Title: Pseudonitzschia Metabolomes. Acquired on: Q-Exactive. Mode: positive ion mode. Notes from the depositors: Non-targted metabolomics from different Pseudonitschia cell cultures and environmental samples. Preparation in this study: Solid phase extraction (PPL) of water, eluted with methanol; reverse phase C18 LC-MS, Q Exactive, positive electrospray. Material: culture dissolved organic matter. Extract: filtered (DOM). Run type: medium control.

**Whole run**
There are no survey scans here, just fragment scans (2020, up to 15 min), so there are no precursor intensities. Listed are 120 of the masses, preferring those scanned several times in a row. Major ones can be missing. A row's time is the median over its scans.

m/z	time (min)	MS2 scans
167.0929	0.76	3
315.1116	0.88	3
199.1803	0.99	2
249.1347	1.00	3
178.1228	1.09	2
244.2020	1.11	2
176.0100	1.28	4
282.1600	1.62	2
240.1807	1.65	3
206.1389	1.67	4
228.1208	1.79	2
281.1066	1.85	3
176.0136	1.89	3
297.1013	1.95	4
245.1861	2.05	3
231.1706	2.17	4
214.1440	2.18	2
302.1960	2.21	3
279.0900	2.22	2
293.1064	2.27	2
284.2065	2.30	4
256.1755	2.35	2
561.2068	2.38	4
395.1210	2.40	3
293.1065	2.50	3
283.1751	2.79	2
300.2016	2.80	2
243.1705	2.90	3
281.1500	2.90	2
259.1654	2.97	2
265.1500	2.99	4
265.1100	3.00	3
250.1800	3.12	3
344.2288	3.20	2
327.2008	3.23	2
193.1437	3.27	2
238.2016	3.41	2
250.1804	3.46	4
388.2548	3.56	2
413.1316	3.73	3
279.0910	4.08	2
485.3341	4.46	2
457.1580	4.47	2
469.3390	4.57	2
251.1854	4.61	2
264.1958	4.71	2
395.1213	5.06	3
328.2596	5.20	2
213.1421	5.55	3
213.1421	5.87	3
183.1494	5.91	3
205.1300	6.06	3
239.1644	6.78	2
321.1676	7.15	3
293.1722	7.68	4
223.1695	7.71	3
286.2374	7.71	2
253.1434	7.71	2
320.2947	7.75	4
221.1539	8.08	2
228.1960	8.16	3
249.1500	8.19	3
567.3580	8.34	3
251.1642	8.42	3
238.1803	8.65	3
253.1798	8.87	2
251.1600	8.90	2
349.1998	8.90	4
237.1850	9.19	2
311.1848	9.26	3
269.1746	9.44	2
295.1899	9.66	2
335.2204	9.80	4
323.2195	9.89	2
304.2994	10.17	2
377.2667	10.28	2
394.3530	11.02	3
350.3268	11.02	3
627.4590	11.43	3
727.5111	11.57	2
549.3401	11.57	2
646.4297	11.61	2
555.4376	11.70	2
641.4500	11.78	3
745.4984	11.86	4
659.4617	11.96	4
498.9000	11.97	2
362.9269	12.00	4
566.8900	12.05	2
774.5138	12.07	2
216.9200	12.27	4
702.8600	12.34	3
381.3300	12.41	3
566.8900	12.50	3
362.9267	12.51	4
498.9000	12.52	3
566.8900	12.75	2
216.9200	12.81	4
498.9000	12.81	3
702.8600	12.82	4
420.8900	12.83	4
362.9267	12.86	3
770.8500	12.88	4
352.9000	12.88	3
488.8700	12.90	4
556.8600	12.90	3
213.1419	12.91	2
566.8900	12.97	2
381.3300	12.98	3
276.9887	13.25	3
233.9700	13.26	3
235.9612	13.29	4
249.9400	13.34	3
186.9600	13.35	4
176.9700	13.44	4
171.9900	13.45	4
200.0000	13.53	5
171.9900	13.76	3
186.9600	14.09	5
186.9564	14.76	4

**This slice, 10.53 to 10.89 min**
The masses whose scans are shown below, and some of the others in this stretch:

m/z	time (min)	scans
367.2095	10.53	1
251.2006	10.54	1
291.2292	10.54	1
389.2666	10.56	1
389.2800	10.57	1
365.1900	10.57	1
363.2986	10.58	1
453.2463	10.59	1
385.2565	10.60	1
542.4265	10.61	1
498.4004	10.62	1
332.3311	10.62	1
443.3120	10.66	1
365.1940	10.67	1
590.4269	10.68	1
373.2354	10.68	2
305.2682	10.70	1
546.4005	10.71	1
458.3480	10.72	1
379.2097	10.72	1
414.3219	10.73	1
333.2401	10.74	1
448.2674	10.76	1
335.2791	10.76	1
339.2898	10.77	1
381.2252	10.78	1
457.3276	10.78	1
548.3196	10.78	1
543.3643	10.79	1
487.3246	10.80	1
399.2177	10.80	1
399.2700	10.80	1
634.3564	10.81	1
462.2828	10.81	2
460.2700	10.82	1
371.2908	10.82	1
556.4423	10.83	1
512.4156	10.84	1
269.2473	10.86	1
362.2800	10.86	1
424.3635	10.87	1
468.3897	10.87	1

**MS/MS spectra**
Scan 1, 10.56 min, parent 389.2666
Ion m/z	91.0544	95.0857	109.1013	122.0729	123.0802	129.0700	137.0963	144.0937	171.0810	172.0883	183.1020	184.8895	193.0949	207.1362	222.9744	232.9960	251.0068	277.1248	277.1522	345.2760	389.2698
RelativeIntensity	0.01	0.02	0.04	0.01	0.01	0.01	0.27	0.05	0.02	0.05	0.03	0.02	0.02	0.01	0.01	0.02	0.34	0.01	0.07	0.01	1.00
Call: Ion formula probably C24H37O4+.

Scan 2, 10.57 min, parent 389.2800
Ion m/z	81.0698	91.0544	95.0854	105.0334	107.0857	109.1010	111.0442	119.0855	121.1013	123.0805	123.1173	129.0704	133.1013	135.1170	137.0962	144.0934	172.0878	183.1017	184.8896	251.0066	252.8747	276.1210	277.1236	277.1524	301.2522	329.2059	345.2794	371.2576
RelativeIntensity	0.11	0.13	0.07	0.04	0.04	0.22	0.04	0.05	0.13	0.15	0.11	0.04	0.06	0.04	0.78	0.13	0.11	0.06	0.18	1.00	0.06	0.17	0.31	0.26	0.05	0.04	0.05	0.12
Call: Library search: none. No formula scored well. Fragments with one fitting formula: 137.0962 C9H13O+, 133.1013 C10H13+, 123.1173 C9H15+, 123.0805 C8H11O+, 121.1013 C9H13+, 109.1010 C8H13+, 95.0854 C7H11+, 91.0544 C7H7+, 81.0698 C6H9+.

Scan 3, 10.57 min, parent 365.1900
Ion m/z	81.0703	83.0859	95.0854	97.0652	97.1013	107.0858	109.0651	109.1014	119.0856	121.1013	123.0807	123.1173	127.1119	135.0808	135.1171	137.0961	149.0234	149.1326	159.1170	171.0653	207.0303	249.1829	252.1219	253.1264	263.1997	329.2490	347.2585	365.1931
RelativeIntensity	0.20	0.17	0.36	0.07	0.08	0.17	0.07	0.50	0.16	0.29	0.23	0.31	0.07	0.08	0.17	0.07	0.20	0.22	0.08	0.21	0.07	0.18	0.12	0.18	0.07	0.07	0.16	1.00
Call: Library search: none. Tentative formulas, best first: C19H29N2O3S+ 0.30. Fragments with one fitting formula: 171.0653 C8H11O4+, 159.1170 C12H15+, 149.1326 C11H17+, 137.0961 C9H13O+, 135.1171 C10H15+, 135.0808 C9H11O+, 127.1119 C8H15O+, 123.1173 C9H15+, 123.0807 C8H11O+, 121.1013 C9H13+, 119.0856 C9H11+, 109.1014 C8H13+, 109.0651 C7H9O+, 107.0858 C8H11+, 97.1013 C7H13+, 97.0652 C6H9O+, 95.0854 C7H11+, 83.0859 C6H11+, 81.0703 C6H9+.

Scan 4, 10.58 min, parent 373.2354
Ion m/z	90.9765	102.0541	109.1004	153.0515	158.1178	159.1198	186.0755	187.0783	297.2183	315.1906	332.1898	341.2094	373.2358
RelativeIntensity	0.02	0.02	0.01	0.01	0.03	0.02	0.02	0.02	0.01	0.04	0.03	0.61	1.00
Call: Likely formula C21H34O4 ([M+Na]+, ion C21H34NaO4+). Estimated probability 0.71.
Annotated peaks: 373.2358 = C21H34NaO4+ precursor; 341.2094 = C20H30NaO3+ loss of CH4O

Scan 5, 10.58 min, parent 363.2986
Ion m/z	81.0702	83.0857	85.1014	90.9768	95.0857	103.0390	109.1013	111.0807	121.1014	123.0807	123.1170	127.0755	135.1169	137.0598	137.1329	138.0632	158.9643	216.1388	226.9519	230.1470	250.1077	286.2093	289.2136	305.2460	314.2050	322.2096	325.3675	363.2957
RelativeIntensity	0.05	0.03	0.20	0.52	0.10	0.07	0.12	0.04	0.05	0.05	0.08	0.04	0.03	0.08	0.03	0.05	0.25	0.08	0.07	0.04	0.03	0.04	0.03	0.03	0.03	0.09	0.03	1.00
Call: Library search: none. No formula scored well. Fragments with one fitting formula: 137.1329 C10H17+, 135.1169 C10H15+, 127.0755 C7H11O2+, 123.1170 C9H15+, 123.0807 C8H11O+, 121.1014 C9H13+, 111.0807 C7H11O+, 109.1013 C8H13+, 103.0390 C4H7O3+, 95.0857 C7H11+, 85.1014 C6H13+, 83.0857 C6H11+, 81.0702 C6H9+.

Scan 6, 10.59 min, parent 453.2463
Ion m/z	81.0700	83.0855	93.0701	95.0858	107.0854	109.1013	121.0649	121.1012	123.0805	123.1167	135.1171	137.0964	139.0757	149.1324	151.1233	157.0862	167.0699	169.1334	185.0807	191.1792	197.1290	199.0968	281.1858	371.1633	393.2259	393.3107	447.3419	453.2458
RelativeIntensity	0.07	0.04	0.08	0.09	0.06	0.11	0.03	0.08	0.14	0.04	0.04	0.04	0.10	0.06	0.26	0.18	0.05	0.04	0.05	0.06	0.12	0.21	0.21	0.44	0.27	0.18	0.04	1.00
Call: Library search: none. No formula scored well. Precursor loses C2H4O2 to 393.2259. Fragments with one fitting formula: 169.1334 C9H17N2O+, 157.0862 C8H13O3+, 151.1233 C9H15N2+, 149.1324 C11H17+, 139.0757 C8H11O2+, 137.0964 C9H13O+, 135.1171 C10H15+, 123.1167 C9H15+, 123.0805 C8H11O+, 121.1012 C9H13+, 121.0649 C8H9O+, 109.1013 C8H13+, 107.0854 C8H11+, 95.0858 C7H11+, 93.0701 C7H9+, 83.0855 C6H11+, 81.0700 C6H9+.

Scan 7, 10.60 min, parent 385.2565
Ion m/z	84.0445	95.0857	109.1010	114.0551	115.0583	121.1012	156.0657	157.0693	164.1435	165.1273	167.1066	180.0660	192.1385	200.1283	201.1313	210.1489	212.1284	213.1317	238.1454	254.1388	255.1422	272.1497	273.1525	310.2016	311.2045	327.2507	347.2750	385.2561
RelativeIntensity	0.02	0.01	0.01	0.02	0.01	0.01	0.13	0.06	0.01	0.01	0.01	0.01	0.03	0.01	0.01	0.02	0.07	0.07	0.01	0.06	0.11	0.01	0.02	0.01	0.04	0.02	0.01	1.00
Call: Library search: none. No formula scored well. Fragments with one fitting formula: 165.1273 C11H17O+, 164.1435 C11H18N+, 156.0657 C7H10NO3+, 114.0551 C5H8NO2+, 109.1010 C8H13+, 84.0445 C4H6NO+.

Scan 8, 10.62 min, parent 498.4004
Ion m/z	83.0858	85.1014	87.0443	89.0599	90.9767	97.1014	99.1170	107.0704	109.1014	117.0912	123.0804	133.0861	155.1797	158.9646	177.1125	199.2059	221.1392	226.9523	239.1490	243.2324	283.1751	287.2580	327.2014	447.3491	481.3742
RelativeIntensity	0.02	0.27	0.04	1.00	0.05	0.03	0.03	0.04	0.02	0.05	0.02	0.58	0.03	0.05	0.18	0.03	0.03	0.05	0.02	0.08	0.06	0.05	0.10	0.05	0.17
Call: Tentatively CCCCCCCCCCCOCCOCCOCCOCCOCCOCCOCCO or a related isomer (C25H52O8, [M+NH4]+). Estimated probability 0.55. Class: Organooxygen compounds.
Annotated peaks: 481.3742 = C25H53O8+ loss of NH3; 327.2014 = C14H31O8+; 283.1751 = C12H27O7+; 243.2324 = C15H31O2+; 177.1125 = C8H17O4+; 133.0861 = C6H13O3+; 117.0912 = C6H13O2+; 89.0599 = C4H9O2+; 85.1014 = C6H13+

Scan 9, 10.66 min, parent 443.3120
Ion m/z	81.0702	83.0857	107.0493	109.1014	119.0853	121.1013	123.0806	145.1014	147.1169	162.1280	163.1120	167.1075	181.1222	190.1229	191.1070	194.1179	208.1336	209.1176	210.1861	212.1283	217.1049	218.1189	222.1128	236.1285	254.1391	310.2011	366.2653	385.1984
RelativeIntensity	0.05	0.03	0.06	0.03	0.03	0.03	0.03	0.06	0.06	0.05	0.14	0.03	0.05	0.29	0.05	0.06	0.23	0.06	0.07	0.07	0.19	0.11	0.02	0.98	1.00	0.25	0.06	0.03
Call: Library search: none. Tentative formulas, best first: C23H43N2O6+ 0.62. Assuming C23H43N2O6+: assigned product ions: 366.2653 C21H36NO4+, 310.2011 C17H28NO4+, 254.1391 C13H20NO4+, 236.1285 C13H18NO3+, 218.1189 C13H16NO2+, 212.1283 C11H18NO3+, 210.1861 C13H24NO+, 209.1176 C12H17O3+, 208.1336 C12H18NO2+, 194.1179 C11H16NO2+, 191.1070 C12H15O2+, 190.1229 C12H16NO+, 181.1222 C11H17O2+, 163.1120 C11H15O+, 162.1280 C11H16N+, 147.1169 C11H15+, 145.1014 C11H13+, 107.0493 C7H7O+, 81.0702 C6H9+.

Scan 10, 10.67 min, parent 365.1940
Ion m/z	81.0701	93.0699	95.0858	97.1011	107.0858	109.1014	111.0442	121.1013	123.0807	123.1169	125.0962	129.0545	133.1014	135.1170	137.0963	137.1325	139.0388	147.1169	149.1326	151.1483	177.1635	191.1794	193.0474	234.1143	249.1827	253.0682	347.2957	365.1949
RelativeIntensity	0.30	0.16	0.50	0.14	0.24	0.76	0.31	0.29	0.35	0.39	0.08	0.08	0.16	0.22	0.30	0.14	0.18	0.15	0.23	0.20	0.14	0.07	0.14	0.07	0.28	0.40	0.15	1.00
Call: Ion formula probably C18H30NaO6+. Estimated probability 0.73.
Annotated peaks: 365.1949 = C18H30NaO6+ precursor; 253.0682 = C10H14NaO6+; 249.1827 = C14H26NaO2+; 193.0474 = C8H10NaO4+; 191.1794 = C14H23+; 177.1635 = C13H21+; 151.1483 = C11H19+; 149.1326 = C11H17+; 147.1169 = C11H15+; 139.0388 = C7H7O3+; 137.1325 = C10H17+; 137.0963 = C9H13O+; 135.1170 = C10H15+; 133.1014 = C10H13+; 129.0545 = C6H9O3+; 125.0962 = C8H13O+; 123.1169 = C9H15+; 123.0807 = C8H11O+; 121.1013 = C9H13+; 111.0442 = C6H7O2+; 109.1014 = C8H13+; 107.0858 = C8H11+; 97.1011 = C7H13+; 95.0858 = C7H11+; 93.0699 = C7H9+; 81.0701 = C6H9+

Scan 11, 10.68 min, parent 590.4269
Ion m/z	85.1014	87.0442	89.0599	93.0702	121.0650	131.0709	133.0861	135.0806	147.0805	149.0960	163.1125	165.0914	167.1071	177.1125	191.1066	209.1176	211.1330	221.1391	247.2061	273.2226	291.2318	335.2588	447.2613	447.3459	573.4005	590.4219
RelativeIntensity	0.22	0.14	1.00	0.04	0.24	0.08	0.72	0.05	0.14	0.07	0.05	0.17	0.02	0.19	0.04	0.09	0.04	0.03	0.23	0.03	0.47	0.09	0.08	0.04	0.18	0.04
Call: Tentatively CCCCCCCCCc1ccc(OCCOCCOCCOCCOCCOCCOCCOCCO)cc1 or a related isomer (C31H56O9, [M+NH4]+). Estimated probability 0.52.
Chance of each structure for C31H56O9 [M+NH4]+: 0.30 CCCCCCCCCc1ccc(OCCOCCOCCOCCOCCOCCOCCOCCO)cc1; 0.20 CCCCCCC(C)(C)c1ccc(OCCOCCOCCOCCOCCOCCOCCOCCO)cc1; 0.50 something else
Annotated peaks: 590.4219 = C31H60NO9+ precursor; 573.4005 = C31H57O9+ loss of NH3; 291.2318 = C19H31O2+; 247.2061 = C17H27O+; 209.1176 = C12H17O3+; 165.0914 = C10H13O2+; 163.1125 = C11H15O+; 149.0960 = C10H13O+; 147.0805 = C10H11O+; 135.0806 = C9H11O+; 131.0709 = C6H11O3+; 121.0650 = C8H9O+; 87.0442 = C4H7O2+; 85.1014 = C6H13+

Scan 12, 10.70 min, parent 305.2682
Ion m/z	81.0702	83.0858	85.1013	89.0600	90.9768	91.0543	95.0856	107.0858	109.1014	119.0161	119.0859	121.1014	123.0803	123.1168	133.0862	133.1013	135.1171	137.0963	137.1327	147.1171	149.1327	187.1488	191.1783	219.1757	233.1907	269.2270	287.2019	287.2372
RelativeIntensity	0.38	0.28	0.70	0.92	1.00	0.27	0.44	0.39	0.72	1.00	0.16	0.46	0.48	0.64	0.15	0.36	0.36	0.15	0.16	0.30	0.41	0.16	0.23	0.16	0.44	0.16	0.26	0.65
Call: Likely formula C17H36O4 ([M+H]+, ion C17H37O4+). This scan alone may not settle the call. Estimated probability 0.72.
Chance of each structure for C17H36O4 [M+H]+: 0.44 2-[2-(2-undecoxyethoxy)ethoxy]ethanol, CCCCCCCCCCCOCCOCCOCCO; 0.03 2-[2-[2-(8-methyldecoxy)ethoxy]ethoxy]ethanol, CCC(C)CCCCCCCOCCOCCOCCO; 0.53 something else
Annotated peaks: 149.1327 = C11H17+; 147.1171 = C11H15+; 137.1327 = C10H17+; 137.0963 = C9H13O+; 135.1171 = C10H15+; 133.1013 = C10H13+; 123.1168 = C9H15+; 123.0803 = C8H11O+; 121.1014 = C9H13+; 119.0859 = C9H11+; 109.1014 = C8H13+; 107.0858 = C8H11+; 95.0856 = C7H11+; 91.0543 = C7H7+; 85.1013 = C6H13+; 83.0858 = C6H11+; 81.0702 = C6H9+

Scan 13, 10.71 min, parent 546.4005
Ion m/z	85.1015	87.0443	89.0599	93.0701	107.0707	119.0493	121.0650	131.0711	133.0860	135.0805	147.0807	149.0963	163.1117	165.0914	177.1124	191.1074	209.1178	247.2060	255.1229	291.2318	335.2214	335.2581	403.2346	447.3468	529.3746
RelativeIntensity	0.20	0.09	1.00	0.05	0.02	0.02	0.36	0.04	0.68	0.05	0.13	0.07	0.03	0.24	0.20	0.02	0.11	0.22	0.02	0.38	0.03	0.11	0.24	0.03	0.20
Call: Tentatively CCCCCCCCCc1ccc(OCCOCCOCCOCCOCCOCCOCCO)cc1 or a related isomer (C29H52O8, [M+NH4]+). Estimated probability 0.52.
Chance of each structure for C29H52O8 [M+NH4]+: 0.22 CCCCCCCCCc1ccc(OCCOCCOCCOCCOCCOCCOCCO)cc1; 0.18 CCCCCCC(C)(C)c1ccc(OCCOCCOCCOCCOCCOCCOCCO)cc1; 0.60 something else
Annotated peaks: 529.3746 = C29H53O8+ loss of NH3; 403.2346 = C20H35O8+; 291.2318 = C19H31O2+; 247.2060 = C17H27O+; 209.1178 = C12H17O3+; 165.0914 = C10H13O2+; 149.0963 = C10H13O+; 147.0807 = C10H11O+; 135.0805 = C9H11O+; 131.0711 = C6H11O3+; 121.0650 = C8H9O+; 93.0701 = C7H9+; 87.0443 = C4H7O2+; 85.1015 = C6H13+

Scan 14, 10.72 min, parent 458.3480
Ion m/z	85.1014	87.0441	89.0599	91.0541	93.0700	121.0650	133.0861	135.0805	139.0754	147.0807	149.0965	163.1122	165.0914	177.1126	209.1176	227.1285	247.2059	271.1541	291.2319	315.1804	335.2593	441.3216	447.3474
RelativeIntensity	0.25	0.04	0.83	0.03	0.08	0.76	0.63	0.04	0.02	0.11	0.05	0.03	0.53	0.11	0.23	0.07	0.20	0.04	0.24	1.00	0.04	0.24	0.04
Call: Likely formula C25H44O6 ([M+NH4]+, ion C25H48NO6+). Estimated probability 1.00. Class: Benzene and substituted derivatives.
Chance of each structure for C25H44O6 [M+NH4]+: 0.28 CCCCCCC(C)(C)c1ccc(OCCOCCOCCOCCOCCO)cc1; 0.14 CCCCCCCCCc1ccc(OCCOCCOCCOCCOCCO)cc1; 0.58 something else
Annotated peaks: 441.3216 = C25H45O6+ loss of NH3; 315.1804 = C16H27O6+; 271.1541 = C14H23O5+; 247.2059 = C17H27O+; 227.1285 = C12H19O4+; 209.1176 = C12H17O3+; 165.0914 = C10H13O2+; 149.0965 = C10H13O+; 147.0807 = C10H11O+; 121.0650 = C8H9O+; 93.0700 = C7H9+; 87.0441 = C4H7O2+; 85.1014 = C6H13+

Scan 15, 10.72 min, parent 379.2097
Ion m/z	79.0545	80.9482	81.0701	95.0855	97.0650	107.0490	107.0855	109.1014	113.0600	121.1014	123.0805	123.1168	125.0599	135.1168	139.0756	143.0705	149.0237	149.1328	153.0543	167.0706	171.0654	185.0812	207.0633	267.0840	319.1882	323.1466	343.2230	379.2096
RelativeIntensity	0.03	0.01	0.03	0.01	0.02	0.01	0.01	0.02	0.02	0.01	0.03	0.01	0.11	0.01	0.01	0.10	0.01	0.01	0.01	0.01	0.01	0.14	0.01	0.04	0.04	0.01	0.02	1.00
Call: Likely formula C19H32O6 ([M+Na]+, ion C19H32NaO6+). Estimated probability 0.74.
Annotated peaks: 379.2096 = C19H32NaO6+ precursor; 323.1466 = C15H24NaO6+ loss of C4H8; 319.1882 = C17H28NaO4+ loss of C2H4O2; 267.0840 = C11H16NaO6+; 207.0633 = C9H12NaO4+; 185.0812 = C9H13O4+; 171.0654 = C8H11O4+; 167.0706 = C9H11O3+; 153.0543 = C8H9O3+; 149.1328 = C11H17+; 149.0237 = C8H5O3+; 143.0705 = C7H11O3+; 139.0756 = C8H11O2+; 135.1168 = C10H15+; 125.0599 = C7H9O2+; 123.1168 = C9H15+; 123.0805 = C8H11O+; 121.1014 = C9H13+; 113.0600 = C6H9O2+; 109.1014 = C8H13+; 107.0855 = C8H11+; 107.0490 = C7H7O+; 97.0650 = C6H9O+; 95.0855 = C7H11+; 81.0701 = C6H9+; 79.0545 = C6H7+

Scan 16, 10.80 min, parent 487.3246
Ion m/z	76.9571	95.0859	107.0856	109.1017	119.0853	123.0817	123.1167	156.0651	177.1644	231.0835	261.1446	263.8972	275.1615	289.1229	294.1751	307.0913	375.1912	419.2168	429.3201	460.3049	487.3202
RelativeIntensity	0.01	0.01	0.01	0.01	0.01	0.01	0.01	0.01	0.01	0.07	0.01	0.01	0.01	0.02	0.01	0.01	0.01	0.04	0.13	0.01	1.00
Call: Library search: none. No formula scored well. Fragments with one fitting formula: 123.1167 C9H15+, 119.0853 C9H11+, 109.1017 C8H13+, 107.0856 C8H11+, 95.0859 C7H11+.

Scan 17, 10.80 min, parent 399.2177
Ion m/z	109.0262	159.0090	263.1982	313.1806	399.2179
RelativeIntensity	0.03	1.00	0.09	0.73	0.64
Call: Ion formula probably C19H36NaO5S+. Estimated probability 0.71.
Annotated peaks: 399.2179 = C19H36NaO5S+ precursor; 313.1806 = C15H30NaO3S+ loss of C4H6O2; 263.1982 = C15H28NaO2+; 159.0090 = C4H8NaO3S+

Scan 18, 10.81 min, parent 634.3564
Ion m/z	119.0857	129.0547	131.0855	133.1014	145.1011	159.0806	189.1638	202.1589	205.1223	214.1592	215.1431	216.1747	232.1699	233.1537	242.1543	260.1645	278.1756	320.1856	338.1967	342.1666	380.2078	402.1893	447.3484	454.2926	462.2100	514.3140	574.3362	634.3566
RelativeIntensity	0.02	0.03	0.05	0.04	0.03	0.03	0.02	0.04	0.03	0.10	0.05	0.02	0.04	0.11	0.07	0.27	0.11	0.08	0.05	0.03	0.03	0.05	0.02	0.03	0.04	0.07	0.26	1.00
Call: Ion formula probably C32H53NNaO10+. Estimated probability 0.56.
Annotated peaks: 634.3566 = C32H53NNaO10+ precursor; 574.3362 = C30H49NNaO8+ loss of C2H4O2; 514.3140 = C28H45NNaO6+; 462.2100 = C22H33NNaO8+; 454.2926 = C26H41NNaO4+; 447.3484 = C28H47O4+; 402.1893 = C20H29NNaO6+; 380.2078 = C20H30NO6+; 342.1666 = C17H26O7+•; 338.1967 = C18H28NO5+; 320.1856 = C18H26NO4+; 278.1756 = C16H24NO3+; 260.1645 = C16H22NO2+; 242.1543 = C16H20NO+; 233.1537 = C15H21O2+; 232.1699 = C15H22NO+; 216.1747 = C15H22N+; 215.1431 = C15H19O+; 214.1592 = C15H20N+; 205.1223 = C13H17O2+; 202.1589 = C14H20N+; 189.1638 = C14H21+; 159.0806 = C11H11O+; 145.1011 = C11H13+; 133.1014 = C10H13+; 131.0855 = C10H11+; 129.0547 = C6H9O3+; 119.0857 = C9H11+

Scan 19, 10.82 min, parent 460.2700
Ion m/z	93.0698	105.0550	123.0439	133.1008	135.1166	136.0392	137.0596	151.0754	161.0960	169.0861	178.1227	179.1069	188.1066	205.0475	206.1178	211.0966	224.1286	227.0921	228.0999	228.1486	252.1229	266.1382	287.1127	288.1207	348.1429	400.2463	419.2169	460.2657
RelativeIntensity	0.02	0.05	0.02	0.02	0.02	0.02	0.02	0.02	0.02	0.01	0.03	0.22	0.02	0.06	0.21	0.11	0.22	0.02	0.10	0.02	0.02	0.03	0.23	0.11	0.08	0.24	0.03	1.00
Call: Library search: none. No formula scored well. Fragments with one fitting formula: 135.1166 C10H15+, 133.1008 C10H13+, 123.0439 C7H7O2+, 105.0550 C4H9O3+, 93.0698 C7H9+.

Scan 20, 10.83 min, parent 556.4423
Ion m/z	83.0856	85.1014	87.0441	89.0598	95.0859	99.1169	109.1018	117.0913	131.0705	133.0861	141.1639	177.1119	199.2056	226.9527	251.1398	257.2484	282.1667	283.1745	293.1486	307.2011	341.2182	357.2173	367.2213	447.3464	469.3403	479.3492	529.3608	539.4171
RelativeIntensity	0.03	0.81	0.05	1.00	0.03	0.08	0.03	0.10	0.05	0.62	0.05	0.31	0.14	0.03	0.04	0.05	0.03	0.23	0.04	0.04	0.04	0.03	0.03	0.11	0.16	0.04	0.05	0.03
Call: Tentatively Octaethylene glycol monododecyl ether, CCCCCCCCCCCCOCCOCCOCCOCCOCCOCCOCCOCCO or a related isomer (C28H58O9, [M+NH4]+). Estimated probability 0.55. Class: Organooxygen compounds.
Annotated peaks: 341.2182 = C15H33O8+; 257.2484 = C16H33O2+; 199.2056 = C13H27O+; 177.1119 = C8H17O4+; 141.1639 = C10H21+; 133.0861 = C6H13O3+; 131.0705 = C6H11O3+; 117.0913 = C6H13O2+; 99.1169 = C7H15+; 89.0598 = C4H9O2+; 87.0441 = C4H7O2+; 85.1014 = C6H13+

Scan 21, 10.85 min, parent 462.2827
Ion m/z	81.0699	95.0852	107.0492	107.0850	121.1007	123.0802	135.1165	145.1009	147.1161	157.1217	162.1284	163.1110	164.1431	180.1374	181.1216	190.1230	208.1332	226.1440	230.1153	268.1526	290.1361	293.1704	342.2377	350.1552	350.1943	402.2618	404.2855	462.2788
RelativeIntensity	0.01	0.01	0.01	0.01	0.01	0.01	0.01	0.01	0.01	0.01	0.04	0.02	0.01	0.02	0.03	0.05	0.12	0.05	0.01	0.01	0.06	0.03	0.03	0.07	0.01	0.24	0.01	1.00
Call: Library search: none. No formula scored well. Precursor loses C2H4O2 to 402.2618. Fragments with one fitting formula: 164.1431 C11H18N+, 162.1284 C11H16N+, 107.0492 C7H7O+.

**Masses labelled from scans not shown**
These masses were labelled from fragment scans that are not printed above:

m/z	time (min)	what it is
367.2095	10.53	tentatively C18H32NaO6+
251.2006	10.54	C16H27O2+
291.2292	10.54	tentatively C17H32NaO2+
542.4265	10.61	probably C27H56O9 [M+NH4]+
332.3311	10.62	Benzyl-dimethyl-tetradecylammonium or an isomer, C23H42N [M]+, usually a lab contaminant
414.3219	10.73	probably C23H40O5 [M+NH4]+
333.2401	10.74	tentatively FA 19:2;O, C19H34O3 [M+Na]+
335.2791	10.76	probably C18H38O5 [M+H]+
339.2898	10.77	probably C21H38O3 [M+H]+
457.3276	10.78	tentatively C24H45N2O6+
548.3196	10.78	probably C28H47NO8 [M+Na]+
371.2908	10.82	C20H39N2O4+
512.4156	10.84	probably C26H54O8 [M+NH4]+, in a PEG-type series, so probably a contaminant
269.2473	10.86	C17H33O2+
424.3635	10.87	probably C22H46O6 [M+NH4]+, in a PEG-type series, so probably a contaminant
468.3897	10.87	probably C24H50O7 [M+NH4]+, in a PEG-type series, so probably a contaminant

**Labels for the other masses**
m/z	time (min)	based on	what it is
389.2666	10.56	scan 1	tentatively C24H37O4+
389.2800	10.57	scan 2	unknown
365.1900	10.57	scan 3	unknown
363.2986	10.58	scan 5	unknown
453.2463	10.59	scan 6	unknown
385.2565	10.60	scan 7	unknown
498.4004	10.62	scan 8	tentatively CCCCCCCCCCCOCCOCCOCCOCCOCCOCCOCCO or an isomer, C25H52O8 [M+NH4]+, usually a lab contaminant
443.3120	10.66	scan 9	unknown
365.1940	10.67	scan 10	tentatively C18H30NaO6+
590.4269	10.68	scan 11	tentatively CCCCCCCCCc1ccc(OCCOCCOCCOCCOCCOCCOCCOCCO)cc1 or an isomer, C31H56O9 [M+NH4]+, usually a lab contaminant
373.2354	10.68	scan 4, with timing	probably C21H34O4 [M+Na]+, though it may just be [M+K]+ of the molecule that gives 335.2791 (C18H38O5)
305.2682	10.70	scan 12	probably C17H36O4 [M+H]+
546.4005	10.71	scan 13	tentatively CCCCCCCCCc1ccc(OCCOCCOCCOCCOCCOCCOCCO)cc1 or an isomer, C29H52O8 [M+NH4]+, usually a lab contaminant
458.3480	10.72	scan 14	probably C25H44O6 [M+NH4]+
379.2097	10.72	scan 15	probably C19H32O6 [M+Na]+
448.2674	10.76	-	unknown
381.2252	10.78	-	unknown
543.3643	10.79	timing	probably [M+NH4]+ of the molecule that gives 548.3196 (C28H47NO8)
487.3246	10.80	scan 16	unknown
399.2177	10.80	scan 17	tentatively C19H36NaO5S+
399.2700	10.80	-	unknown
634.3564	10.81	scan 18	tentatively C32H53NNaO10+
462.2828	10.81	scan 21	unknown
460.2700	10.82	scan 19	unknown
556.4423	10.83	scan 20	tentatively Octaethylene glycol monododecyl ether or an isomer, C28H58O9 [M+NH4]+, usually a lab contaminant
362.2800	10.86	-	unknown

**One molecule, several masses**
- At 10.78 min, 2 masses probably come from one molecule, C28H47NO8: 548.3196 [M+Na]+ and 543.3643 [M+NH4]+.